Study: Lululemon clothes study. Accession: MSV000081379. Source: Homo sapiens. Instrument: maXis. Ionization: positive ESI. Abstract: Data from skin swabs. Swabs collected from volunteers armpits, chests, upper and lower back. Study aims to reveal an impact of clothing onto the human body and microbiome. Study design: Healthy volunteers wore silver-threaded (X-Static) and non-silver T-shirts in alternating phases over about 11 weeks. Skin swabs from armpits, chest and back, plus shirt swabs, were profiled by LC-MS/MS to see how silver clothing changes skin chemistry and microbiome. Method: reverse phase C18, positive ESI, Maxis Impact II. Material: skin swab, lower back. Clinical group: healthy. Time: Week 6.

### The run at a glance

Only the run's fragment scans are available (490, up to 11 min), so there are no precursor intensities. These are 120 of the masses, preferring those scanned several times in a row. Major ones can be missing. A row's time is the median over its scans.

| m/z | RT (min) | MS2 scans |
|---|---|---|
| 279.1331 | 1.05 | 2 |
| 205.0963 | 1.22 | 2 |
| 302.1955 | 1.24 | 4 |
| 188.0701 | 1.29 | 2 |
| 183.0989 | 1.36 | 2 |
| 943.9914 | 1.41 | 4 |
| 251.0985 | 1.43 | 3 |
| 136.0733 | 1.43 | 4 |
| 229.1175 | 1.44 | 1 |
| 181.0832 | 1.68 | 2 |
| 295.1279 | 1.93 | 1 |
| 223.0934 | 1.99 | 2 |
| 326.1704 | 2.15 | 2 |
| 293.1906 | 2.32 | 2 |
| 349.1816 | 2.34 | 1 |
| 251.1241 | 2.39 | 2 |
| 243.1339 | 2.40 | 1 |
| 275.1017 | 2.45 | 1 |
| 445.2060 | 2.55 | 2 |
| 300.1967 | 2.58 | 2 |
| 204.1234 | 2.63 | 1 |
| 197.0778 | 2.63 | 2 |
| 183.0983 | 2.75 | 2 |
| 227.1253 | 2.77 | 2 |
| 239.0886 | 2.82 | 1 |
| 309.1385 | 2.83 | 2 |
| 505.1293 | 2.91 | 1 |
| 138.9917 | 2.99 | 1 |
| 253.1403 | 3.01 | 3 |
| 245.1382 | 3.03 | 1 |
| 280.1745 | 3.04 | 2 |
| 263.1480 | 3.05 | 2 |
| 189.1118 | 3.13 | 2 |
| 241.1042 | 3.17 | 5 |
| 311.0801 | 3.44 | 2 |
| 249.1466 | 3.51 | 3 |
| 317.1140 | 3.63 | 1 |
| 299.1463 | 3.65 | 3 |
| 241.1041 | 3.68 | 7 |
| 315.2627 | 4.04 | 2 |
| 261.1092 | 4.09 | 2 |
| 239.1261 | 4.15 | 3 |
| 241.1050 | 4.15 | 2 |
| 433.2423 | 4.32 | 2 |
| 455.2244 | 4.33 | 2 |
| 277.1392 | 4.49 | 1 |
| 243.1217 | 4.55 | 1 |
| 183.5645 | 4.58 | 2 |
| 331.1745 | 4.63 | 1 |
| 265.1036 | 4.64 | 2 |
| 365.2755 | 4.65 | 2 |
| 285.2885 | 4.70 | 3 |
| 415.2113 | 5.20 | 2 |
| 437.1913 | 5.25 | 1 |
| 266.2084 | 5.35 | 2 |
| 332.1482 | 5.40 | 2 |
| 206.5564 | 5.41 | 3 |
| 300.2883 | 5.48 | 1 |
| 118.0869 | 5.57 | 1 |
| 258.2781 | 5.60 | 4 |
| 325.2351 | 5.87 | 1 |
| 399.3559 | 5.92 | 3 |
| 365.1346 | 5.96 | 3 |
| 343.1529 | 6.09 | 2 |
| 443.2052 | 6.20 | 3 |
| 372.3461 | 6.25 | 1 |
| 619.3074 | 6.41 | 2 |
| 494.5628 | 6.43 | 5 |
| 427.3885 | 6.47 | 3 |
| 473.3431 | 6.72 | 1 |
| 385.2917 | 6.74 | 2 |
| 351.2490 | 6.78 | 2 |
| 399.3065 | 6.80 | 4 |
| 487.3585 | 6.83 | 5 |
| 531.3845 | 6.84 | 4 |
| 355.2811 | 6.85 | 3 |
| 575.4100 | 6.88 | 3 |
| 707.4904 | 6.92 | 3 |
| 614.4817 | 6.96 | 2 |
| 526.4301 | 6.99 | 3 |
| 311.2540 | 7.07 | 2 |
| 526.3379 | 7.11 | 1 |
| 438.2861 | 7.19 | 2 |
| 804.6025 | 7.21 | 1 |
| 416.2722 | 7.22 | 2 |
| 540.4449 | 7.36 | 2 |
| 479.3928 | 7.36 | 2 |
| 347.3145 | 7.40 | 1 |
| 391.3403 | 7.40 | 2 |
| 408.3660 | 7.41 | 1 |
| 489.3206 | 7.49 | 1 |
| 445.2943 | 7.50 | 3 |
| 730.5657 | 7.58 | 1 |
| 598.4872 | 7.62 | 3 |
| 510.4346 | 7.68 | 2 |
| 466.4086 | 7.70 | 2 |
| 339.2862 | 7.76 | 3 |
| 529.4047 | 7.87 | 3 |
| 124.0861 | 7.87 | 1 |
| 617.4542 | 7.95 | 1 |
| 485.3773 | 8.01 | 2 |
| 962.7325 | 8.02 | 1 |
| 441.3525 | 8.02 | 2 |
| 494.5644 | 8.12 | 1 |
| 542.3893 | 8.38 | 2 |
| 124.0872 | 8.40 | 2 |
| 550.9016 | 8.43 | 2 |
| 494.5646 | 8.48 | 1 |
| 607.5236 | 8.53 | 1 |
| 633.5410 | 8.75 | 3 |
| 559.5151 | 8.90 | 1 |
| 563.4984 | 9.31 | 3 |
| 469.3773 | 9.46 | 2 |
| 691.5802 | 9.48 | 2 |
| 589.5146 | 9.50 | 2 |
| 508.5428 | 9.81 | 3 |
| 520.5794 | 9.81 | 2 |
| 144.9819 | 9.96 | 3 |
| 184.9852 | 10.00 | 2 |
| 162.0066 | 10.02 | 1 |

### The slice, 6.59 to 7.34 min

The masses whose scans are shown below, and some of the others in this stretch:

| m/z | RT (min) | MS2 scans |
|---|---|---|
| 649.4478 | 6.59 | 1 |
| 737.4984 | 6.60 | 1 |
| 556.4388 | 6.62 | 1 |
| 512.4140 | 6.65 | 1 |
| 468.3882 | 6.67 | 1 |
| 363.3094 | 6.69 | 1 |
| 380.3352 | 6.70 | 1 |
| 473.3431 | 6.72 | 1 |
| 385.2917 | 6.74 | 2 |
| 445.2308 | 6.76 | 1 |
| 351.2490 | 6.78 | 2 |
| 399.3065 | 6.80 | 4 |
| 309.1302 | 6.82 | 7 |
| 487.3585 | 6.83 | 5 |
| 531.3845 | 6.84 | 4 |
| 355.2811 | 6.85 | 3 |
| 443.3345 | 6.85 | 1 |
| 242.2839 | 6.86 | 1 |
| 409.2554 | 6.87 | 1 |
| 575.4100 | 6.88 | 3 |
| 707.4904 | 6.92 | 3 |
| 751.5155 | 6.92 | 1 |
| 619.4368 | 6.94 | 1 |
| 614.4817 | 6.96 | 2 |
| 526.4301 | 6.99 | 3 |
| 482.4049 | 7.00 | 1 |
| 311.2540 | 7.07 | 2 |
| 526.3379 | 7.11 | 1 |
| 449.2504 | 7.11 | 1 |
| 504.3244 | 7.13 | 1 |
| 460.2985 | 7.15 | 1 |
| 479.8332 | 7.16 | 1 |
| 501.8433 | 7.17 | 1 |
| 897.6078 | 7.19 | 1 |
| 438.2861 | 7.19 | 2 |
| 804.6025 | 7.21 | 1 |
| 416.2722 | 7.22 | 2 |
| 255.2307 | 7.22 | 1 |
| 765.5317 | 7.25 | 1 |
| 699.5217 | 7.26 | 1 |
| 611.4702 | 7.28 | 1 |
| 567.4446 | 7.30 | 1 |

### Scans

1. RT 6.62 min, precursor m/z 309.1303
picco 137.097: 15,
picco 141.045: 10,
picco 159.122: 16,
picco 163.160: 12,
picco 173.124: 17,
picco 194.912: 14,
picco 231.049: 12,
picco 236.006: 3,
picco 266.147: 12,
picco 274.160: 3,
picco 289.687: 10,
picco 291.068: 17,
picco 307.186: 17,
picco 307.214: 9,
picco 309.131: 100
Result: Best ion formula, uncertain: C14H22NaO6+. Another ion of the same compound would help confirm this.

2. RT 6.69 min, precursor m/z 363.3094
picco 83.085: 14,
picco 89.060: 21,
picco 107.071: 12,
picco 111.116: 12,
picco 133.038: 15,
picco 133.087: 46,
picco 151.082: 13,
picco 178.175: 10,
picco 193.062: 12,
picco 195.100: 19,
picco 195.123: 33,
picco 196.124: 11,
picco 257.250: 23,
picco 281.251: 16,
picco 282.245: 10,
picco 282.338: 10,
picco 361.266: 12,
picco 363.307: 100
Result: Tentatively 3,6,9,12-Tetraoxatetracosan-1-ol, CCCCCCCCCCCCOCCOCCOCCOCCO or a related isomer (C20H42O5, [M+H]+). This scan alone may not settle the call. Confidence 0.54.
Candidates for C20H42O5 [M+H]+, with the chance of each: 3,6,9,12-Tetraoxatetracosan-1-ol, CCCCCCCCCCCCOCCOCCOCCOCCO 25%; 2-[2-[2-[2-(2-methylundecoxy)ethoxy]ethoxy]ethoxy]ethanol, CCCCCCCCCC(C)COCCOCCOCCOCCO 3%; something else 72%
Fragment ions: m/z 363.307 C20H43O5+ (precursor); m/z 281.251 C18H33O2+; m/z 257.250 C16H33O2+; m/z 195.123 C8H19O5+; m/z 111.116 C8H15+; m/z 107.071 C4H11O3+; m/z 83.085 C6H11+

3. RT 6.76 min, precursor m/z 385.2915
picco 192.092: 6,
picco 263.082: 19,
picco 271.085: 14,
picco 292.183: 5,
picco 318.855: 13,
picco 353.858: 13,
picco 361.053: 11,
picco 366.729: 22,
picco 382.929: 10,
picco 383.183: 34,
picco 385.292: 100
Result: Elutes with scan 2, and the two masses fit one molecule, C20H42O5, as [M+H]+ there and [M+Na]+ here. The ion is then C20H42NaO5+.

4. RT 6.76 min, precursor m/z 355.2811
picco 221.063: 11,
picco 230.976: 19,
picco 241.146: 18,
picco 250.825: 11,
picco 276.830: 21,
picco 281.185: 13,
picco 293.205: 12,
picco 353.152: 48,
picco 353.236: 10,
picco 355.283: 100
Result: Best ion formula, uncertain: C21H39O4+. This scan alone may not settle the call.

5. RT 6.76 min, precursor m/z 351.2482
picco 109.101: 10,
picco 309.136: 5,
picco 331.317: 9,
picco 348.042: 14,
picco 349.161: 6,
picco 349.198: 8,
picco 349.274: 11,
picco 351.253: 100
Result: The ion is C19H36NaO4+. Another ion of the same compound would help confirm this.

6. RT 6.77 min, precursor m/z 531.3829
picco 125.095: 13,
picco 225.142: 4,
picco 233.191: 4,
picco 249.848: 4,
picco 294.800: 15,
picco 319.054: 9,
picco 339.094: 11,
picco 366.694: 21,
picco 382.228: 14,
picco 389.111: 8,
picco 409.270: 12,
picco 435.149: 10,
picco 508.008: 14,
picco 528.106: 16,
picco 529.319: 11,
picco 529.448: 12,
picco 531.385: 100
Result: Best ion formula, uncertain: C27H56NaO8+. Another ion of the same compound would help confirm this. Much of the strong signal is not assigned to this ion.

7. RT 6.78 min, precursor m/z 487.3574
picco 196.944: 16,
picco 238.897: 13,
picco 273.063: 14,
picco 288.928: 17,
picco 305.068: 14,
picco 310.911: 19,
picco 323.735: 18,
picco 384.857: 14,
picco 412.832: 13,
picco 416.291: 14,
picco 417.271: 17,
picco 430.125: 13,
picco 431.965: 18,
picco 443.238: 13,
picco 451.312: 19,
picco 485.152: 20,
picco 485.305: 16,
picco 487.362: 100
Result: The ion is C25H52NaO7+. Another ion of the same compound would help confirm this. Much of the strong signal is not assigned to this ion.

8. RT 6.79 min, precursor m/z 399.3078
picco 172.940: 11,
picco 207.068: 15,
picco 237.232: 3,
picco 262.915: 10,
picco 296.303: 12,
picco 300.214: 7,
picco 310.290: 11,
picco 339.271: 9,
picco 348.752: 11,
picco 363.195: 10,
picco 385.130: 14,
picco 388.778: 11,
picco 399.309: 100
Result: Best ion formula, uncertain: C21H44NaO5+. Another ion of the same compound would help confirm this.

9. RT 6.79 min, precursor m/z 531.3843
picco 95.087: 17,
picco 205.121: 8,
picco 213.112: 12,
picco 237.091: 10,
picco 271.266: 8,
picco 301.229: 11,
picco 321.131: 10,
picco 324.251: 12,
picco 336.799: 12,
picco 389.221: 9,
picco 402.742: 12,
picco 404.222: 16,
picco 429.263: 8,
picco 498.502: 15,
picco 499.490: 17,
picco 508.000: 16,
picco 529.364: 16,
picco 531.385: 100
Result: Best ion formula, uncertain: C27H56NaO8+. Another ion of the same compound would help confirm this.

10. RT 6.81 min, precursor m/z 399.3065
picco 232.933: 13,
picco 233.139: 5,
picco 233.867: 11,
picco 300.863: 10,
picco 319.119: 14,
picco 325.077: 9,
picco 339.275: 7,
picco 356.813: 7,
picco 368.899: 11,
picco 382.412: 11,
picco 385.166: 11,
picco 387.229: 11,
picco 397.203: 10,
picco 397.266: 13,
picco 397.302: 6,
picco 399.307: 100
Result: Best ion formula, uncertain: C21H44NaO5+. Another ion of the same compound would help confirm this. Much of the strong signal is not assigned to this ion.

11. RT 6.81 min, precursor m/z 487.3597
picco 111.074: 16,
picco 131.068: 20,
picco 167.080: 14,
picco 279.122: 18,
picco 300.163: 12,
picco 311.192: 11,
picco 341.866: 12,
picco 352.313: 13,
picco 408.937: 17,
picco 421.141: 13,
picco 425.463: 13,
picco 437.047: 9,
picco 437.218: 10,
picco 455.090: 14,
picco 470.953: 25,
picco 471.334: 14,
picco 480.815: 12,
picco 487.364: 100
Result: Best ion formula, uncertain: C25H52NaO7+. Another ion of the same compound would help confirm this. Much of the strong signal is not assigned to this ion.

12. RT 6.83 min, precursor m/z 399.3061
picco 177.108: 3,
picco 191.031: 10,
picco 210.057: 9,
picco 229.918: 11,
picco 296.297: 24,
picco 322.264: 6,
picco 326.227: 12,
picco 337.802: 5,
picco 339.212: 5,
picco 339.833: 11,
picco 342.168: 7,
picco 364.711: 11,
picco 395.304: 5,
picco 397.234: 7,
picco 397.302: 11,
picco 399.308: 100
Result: Best ion formula, uncertain: C21H44NaO5+. Another ion of the same compound would help confirm this.

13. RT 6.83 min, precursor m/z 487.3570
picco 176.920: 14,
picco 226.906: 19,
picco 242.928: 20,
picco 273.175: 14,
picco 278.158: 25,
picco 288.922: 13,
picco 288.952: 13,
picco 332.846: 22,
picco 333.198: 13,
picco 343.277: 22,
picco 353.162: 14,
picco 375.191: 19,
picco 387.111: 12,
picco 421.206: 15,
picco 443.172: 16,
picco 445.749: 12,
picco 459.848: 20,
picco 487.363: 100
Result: Best ion formula, uncertain: C25H52NaO7+. Another ion of the same compound would help confirm this. Much of the strong signal is not assigned to this ion.

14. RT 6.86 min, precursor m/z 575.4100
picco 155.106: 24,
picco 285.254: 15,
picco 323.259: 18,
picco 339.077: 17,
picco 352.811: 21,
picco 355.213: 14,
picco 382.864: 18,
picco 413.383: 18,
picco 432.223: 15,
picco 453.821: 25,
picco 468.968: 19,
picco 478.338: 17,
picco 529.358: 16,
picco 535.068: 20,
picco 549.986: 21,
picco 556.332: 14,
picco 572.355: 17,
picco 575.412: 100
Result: Best ion formula, uncertain: C29H60NaO9+. Another ion of the same compound would help confirm this. Much of the strong signal is not assigned to this ion.

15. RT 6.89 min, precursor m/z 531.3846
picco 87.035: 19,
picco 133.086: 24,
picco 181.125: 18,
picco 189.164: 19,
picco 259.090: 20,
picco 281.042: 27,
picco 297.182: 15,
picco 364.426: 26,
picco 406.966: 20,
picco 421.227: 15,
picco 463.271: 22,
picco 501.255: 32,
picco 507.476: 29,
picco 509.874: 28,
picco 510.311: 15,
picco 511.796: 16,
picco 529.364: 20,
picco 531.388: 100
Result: Best ion formula, uncertain: C27H56NaO8+. Another ion of the same compound would help confirm this. Much of the strong signal is not assigned to this ion.

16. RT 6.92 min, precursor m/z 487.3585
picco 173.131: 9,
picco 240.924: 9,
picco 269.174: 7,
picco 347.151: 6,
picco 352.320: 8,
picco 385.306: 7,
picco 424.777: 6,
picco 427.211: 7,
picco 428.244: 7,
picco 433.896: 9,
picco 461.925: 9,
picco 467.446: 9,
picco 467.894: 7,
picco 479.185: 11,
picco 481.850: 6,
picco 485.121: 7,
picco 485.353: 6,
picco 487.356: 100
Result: Best ion formula, uncertain: C25H52NaO7+. Another ion of the same compound would help confirm this.

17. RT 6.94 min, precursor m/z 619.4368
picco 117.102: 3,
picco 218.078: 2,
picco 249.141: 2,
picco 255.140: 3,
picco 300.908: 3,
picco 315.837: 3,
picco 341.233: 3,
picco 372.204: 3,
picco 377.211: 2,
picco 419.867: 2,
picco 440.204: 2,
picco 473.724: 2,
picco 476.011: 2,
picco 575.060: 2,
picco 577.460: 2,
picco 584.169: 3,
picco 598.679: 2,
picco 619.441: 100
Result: Best ion formula, uncertain: C31H64NaO10+. Another ion of the same compound would help confirm this.

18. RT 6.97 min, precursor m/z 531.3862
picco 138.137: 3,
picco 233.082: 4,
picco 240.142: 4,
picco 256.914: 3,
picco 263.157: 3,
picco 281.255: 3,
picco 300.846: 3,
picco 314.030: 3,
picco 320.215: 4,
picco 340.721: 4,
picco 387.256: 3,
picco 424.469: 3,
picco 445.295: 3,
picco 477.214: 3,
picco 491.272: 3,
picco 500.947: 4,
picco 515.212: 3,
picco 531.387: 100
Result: Best ion formula, uncertain: C27H56NaO8+. Another ion of the same compound would help confirm this.

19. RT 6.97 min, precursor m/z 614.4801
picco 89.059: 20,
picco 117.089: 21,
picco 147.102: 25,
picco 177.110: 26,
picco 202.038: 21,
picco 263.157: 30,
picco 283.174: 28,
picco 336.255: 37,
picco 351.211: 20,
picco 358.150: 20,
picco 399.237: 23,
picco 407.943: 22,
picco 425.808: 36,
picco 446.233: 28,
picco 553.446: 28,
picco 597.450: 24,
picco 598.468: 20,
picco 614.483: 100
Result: The ion is C31H68NO10+. This scan alone may not settle the call. Much of the strong signal is not assigned to this ion.

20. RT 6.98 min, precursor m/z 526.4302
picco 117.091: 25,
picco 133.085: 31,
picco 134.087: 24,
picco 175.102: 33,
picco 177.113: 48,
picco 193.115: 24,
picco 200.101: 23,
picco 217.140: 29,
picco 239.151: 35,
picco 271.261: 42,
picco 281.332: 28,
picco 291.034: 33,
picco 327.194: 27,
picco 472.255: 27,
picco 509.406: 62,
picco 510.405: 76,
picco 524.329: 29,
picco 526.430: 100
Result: Best ion formula, uncertain: C27H60NO8+. This scan alone may not settle the call.

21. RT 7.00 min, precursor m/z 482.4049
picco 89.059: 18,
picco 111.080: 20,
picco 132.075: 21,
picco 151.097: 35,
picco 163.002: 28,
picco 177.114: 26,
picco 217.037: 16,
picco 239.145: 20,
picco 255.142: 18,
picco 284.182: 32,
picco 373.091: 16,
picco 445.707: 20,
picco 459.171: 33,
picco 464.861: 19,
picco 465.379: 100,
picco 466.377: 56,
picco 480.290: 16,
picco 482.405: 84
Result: The ion is C25H56NO7+. This scan alone may not settle the call.

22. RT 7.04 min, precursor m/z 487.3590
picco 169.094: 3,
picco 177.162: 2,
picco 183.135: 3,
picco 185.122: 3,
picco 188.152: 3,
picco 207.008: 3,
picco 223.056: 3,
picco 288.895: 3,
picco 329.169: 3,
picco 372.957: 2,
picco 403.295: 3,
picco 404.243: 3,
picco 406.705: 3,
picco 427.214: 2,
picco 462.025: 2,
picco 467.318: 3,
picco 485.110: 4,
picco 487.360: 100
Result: The ion is C25H52NaO7+. Another ion of the same compound would help confirm this.

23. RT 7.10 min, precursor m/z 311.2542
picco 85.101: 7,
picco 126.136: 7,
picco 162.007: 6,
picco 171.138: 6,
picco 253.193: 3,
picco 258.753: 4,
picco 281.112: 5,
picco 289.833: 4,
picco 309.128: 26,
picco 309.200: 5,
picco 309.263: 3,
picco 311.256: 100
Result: The ion is C17H36NaO3+. Another ion of the same compound would help confirm this.

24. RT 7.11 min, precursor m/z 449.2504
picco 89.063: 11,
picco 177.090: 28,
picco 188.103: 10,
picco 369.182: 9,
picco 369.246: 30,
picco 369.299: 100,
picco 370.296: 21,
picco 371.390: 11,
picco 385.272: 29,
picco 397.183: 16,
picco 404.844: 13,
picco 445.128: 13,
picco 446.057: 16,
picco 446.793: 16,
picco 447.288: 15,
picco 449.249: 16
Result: The ion is C20H42NaO7S+. This scan alone may not settle the call.

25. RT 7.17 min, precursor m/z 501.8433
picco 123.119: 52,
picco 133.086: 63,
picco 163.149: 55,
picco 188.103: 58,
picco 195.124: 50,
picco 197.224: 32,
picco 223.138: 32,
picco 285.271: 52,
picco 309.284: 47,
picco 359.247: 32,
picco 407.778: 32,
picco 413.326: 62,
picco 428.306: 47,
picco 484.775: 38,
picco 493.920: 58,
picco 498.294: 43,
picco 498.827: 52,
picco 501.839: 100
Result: Fragments with one fitting formula: 163.149 C12H19+, 123.119 C9H15+. No formula scored well. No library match.

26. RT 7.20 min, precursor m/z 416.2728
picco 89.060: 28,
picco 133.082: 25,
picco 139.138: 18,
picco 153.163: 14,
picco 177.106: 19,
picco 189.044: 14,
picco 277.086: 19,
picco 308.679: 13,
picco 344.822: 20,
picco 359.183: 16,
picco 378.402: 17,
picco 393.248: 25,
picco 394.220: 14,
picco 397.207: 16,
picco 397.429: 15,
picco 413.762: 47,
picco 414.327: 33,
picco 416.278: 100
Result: Fragments with one fitting formula: 153.163 C11H21+, 89.060 C4H9O2+. Commonly read as 89.060 (polyethylene glycol unit), though other structures fit. No formula scored well. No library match.

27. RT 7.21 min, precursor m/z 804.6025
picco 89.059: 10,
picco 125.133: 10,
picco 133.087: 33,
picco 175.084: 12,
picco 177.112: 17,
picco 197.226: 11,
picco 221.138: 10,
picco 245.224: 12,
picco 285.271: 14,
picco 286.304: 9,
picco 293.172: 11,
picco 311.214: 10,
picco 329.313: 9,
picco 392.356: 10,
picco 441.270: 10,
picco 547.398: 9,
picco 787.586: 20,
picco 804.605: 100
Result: Best ion formula, uncertain: C40H86NO14+. Another ion of the same compound would help confirm this. Confidence 0.70.
Fragment ions: m/z 804.605 C40H86NO14+ (precursor); m/z 787.586 C40H83O14+ loss of NH3; m/z 441.270 C20H41O10+; m/z 392.356 C25H46NO2+; m/z 293.172 C17H25O4+; m/z 245.224 C18H29+; m/z 221.138 C10H21O5+; m/z 197.226 C14H29+; m/z 177.112 C8H17O4+; m/z 133.087 C6H13O3+; m/z 125.133 C9H17+; m/z 89.059 C4H9O2+

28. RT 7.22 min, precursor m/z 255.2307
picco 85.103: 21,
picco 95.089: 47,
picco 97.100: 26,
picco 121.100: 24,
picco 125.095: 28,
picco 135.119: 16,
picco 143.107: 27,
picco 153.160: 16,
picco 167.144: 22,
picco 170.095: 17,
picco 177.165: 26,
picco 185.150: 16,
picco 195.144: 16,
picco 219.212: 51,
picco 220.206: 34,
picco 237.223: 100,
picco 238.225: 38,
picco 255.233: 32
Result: The ion is C16H31O2+.

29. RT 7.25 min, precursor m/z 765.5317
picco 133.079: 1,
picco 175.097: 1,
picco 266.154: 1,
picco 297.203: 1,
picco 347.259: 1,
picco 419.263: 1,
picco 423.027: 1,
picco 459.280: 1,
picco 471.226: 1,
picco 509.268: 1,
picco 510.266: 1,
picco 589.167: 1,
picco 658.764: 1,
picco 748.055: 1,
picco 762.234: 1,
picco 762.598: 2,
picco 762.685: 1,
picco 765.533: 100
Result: Best ion formula, uncertain: C38H78NaO13+. Another ion of the same compound would help confirm this.

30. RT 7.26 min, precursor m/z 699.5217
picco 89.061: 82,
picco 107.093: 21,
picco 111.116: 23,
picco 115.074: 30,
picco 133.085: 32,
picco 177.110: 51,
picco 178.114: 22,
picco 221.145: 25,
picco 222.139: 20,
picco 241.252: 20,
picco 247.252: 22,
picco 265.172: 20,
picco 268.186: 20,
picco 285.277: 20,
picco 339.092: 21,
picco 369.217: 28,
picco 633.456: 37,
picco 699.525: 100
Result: Best ion formula, uncertain: C36H75O12+. This scan alone may not settle the call.

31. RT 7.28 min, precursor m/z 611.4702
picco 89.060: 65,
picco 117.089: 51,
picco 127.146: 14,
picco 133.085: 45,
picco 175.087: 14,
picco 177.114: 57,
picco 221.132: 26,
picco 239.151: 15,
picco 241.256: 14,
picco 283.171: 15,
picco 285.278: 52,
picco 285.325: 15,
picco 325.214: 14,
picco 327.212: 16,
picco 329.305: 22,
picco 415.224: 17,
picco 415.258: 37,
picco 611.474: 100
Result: Best ion formula, uncertain: C32H67O10+. Confidence 0.58.
Candidates for C32H66O10 [M+H]+, with the chance of each: CCCCCCCCCCCCCCOCCOCCOCCOCCOCCOCCOCCOCCOCCO 23%; CCCCCCCCCCCCOCCCCOCCOCCOCCOCCOCCOCCOCCOCCO 7%; CCCCCCCCCCCCOCCC(C)OCCOCCOCCOCCOCCOCCOCCOCCO 6%; CCCCCCCCCCCCOCC(C)OCC(C)OCCOCCOCCOCCOCCOCCOCCO 5%; CC(C)(C)OCCCCCCCCCCCCOCCOCCOCCOCCOCCOCCOCCOCCO 3%; something else 56%
Fragment ions: m/z 611.474 C32H67O10+ (precursor); m/z 415.258 C18H39O10+; m/z 329.305 C20H41O3+; m/z 325.214 C22H29O2+; m/z 285.278 C18H37O2+; m/z 283.171 C19H23O2+; m/z 239.151 C10H23O6+; m/z 221.132 C17H17+; m/z 133.085 C6H13O3+; m/z 127.146 C9H19+; m/z 89.060 C4H9O2+

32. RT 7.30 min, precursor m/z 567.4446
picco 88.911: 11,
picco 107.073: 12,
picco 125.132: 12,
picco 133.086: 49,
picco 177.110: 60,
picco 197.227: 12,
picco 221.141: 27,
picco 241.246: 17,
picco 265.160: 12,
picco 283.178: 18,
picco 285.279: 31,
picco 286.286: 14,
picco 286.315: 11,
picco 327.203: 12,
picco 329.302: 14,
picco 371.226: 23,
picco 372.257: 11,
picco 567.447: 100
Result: Best ion formula, uncertain: C30H63O9+. Confidence 0.62.
Candidates for C30H62O9 [M+H]+, with the chance of each: CCCCCCCCCCCCCCOCCOCCOCCOCCOCCOCCOCCOCCO 44%; CC(C)(C)OCCCCCCCCCCCCOCCOCCOCCOCCOCCOCCOCCO 4%; something else 52%
Fragment ions: m/z 567.447 C30H63O9+ (precursor); m/z 371.226 C16H35O9+; m/z 329.302 C20H41O3+; m/z 327.203 C14H31O8+; m/z 285.279 C18H37O2+; m/z 283.178 C12H27O7+; m/z 221.141 C10H21O5+; m/z 197.227 C14H29+; m/z 177.110 C8H17O4+; m/z 133.086 C6H13O3+; m/z 125.132 C9H17+

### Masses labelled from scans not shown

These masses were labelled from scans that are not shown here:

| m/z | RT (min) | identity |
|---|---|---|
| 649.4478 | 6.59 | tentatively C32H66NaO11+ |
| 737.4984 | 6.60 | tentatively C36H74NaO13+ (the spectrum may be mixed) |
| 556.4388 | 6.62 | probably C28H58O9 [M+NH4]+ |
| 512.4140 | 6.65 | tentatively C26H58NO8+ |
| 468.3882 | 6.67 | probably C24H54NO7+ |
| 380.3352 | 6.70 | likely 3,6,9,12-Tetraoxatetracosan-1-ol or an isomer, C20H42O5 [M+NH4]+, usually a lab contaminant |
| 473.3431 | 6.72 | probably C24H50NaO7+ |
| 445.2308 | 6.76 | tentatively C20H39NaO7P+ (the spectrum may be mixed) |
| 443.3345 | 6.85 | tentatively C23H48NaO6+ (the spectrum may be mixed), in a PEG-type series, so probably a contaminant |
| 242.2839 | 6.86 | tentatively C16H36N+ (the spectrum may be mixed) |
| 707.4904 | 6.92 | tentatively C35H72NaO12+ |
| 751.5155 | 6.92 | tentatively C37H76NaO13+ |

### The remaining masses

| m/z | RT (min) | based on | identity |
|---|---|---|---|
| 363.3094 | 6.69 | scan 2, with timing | probably [M+H]+ of the molecule that gives 380.3352 (likely 3,6,9,12-Tetraoxatetracosan-1-ol or an isomer), usually a lab contaminant |
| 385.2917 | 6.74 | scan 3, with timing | probably [M+Na]+ of the molecule that gives 380.3352 (likely 3,6,9,12-Tetraoxatetracosan-1-ol or an isomer), usually a lab contaminant |
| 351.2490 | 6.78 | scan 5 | probably C19H36NaO4+ |
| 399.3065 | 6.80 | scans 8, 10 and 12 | tentatively C21H44NaO5+, in a PEG-type series, so probably a contaminant |
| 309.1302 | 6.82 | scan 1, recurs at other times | tentatively C14H22NaO6+ (perhaps background, or a peak's tail) |
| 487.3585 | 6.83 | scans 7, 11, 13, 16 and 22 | probably C25H52NaO7+ (the spectrum may be mixed), in a PEG-type series, so probably a contaminant |
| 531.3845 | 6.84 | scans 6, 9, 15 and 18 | tentatively C27H56NaO8+ (the spectrum may be mixed), in a PEG-type series, so probably a contaminant |
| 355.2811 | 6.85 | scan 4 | tentatively C21H39O4+, in a PEG-type series, so probably a contaminant |
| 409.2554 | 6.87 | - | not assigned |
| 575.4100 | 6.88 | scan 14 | tentatively C29H60NaO9+ (the spectrum may be mixed), in a PEG-type series, so probably a contaminant |
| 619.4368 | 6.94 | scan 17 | tentatively C31H64NaO10+, in a PEG-type series, so probably a contaminant |
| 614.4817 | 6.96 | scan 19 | probably C31H68NO10+ (the spectrum may be mixed) |
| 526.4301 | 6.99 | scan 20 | tentatively C27H60NO8+ |
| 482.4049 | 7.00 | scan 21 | probably C25H56NO7+ |
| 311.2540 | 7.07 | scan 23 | probably C17H36NaO3+, in a PEG-type series, so probably a contaminant |
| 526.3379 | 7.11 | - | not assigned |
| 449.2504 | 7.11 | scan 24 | probably C20H42NaO7S+ |
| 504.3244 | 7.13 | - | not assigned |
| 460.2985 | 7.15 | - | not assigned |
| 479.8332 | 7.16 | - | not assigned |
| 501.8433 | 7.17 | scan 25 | not assigned |
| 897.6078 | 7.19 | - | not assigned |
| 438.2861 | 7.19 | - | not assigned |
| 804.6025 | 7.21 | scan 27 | tentatively C40H86NO14+ |
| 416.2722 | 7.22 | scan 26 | not assigned |
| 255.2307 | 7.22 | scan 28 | probably C16H31O2+ |
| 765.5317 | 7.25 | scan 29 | tentatively C38H78NaO13+ |
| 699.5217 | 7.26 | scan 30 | tentatively C36H75O12+ |
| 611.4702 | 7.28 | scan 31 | tentatively C32H67O10+ |
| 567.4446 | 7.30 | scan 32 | tentatively C30H63O9+ |

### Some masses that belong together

- At 6.70 min, 3 masses probably come from one molecule, likely 3,6,9,12-Tetraoxatetracosan-1-ol or an isomer (C20H42O5), usually a lab contaminant: 380.3352 [M+NH4]+, 363.3094 [M+H]+ and 385.2917 [M+Na]+.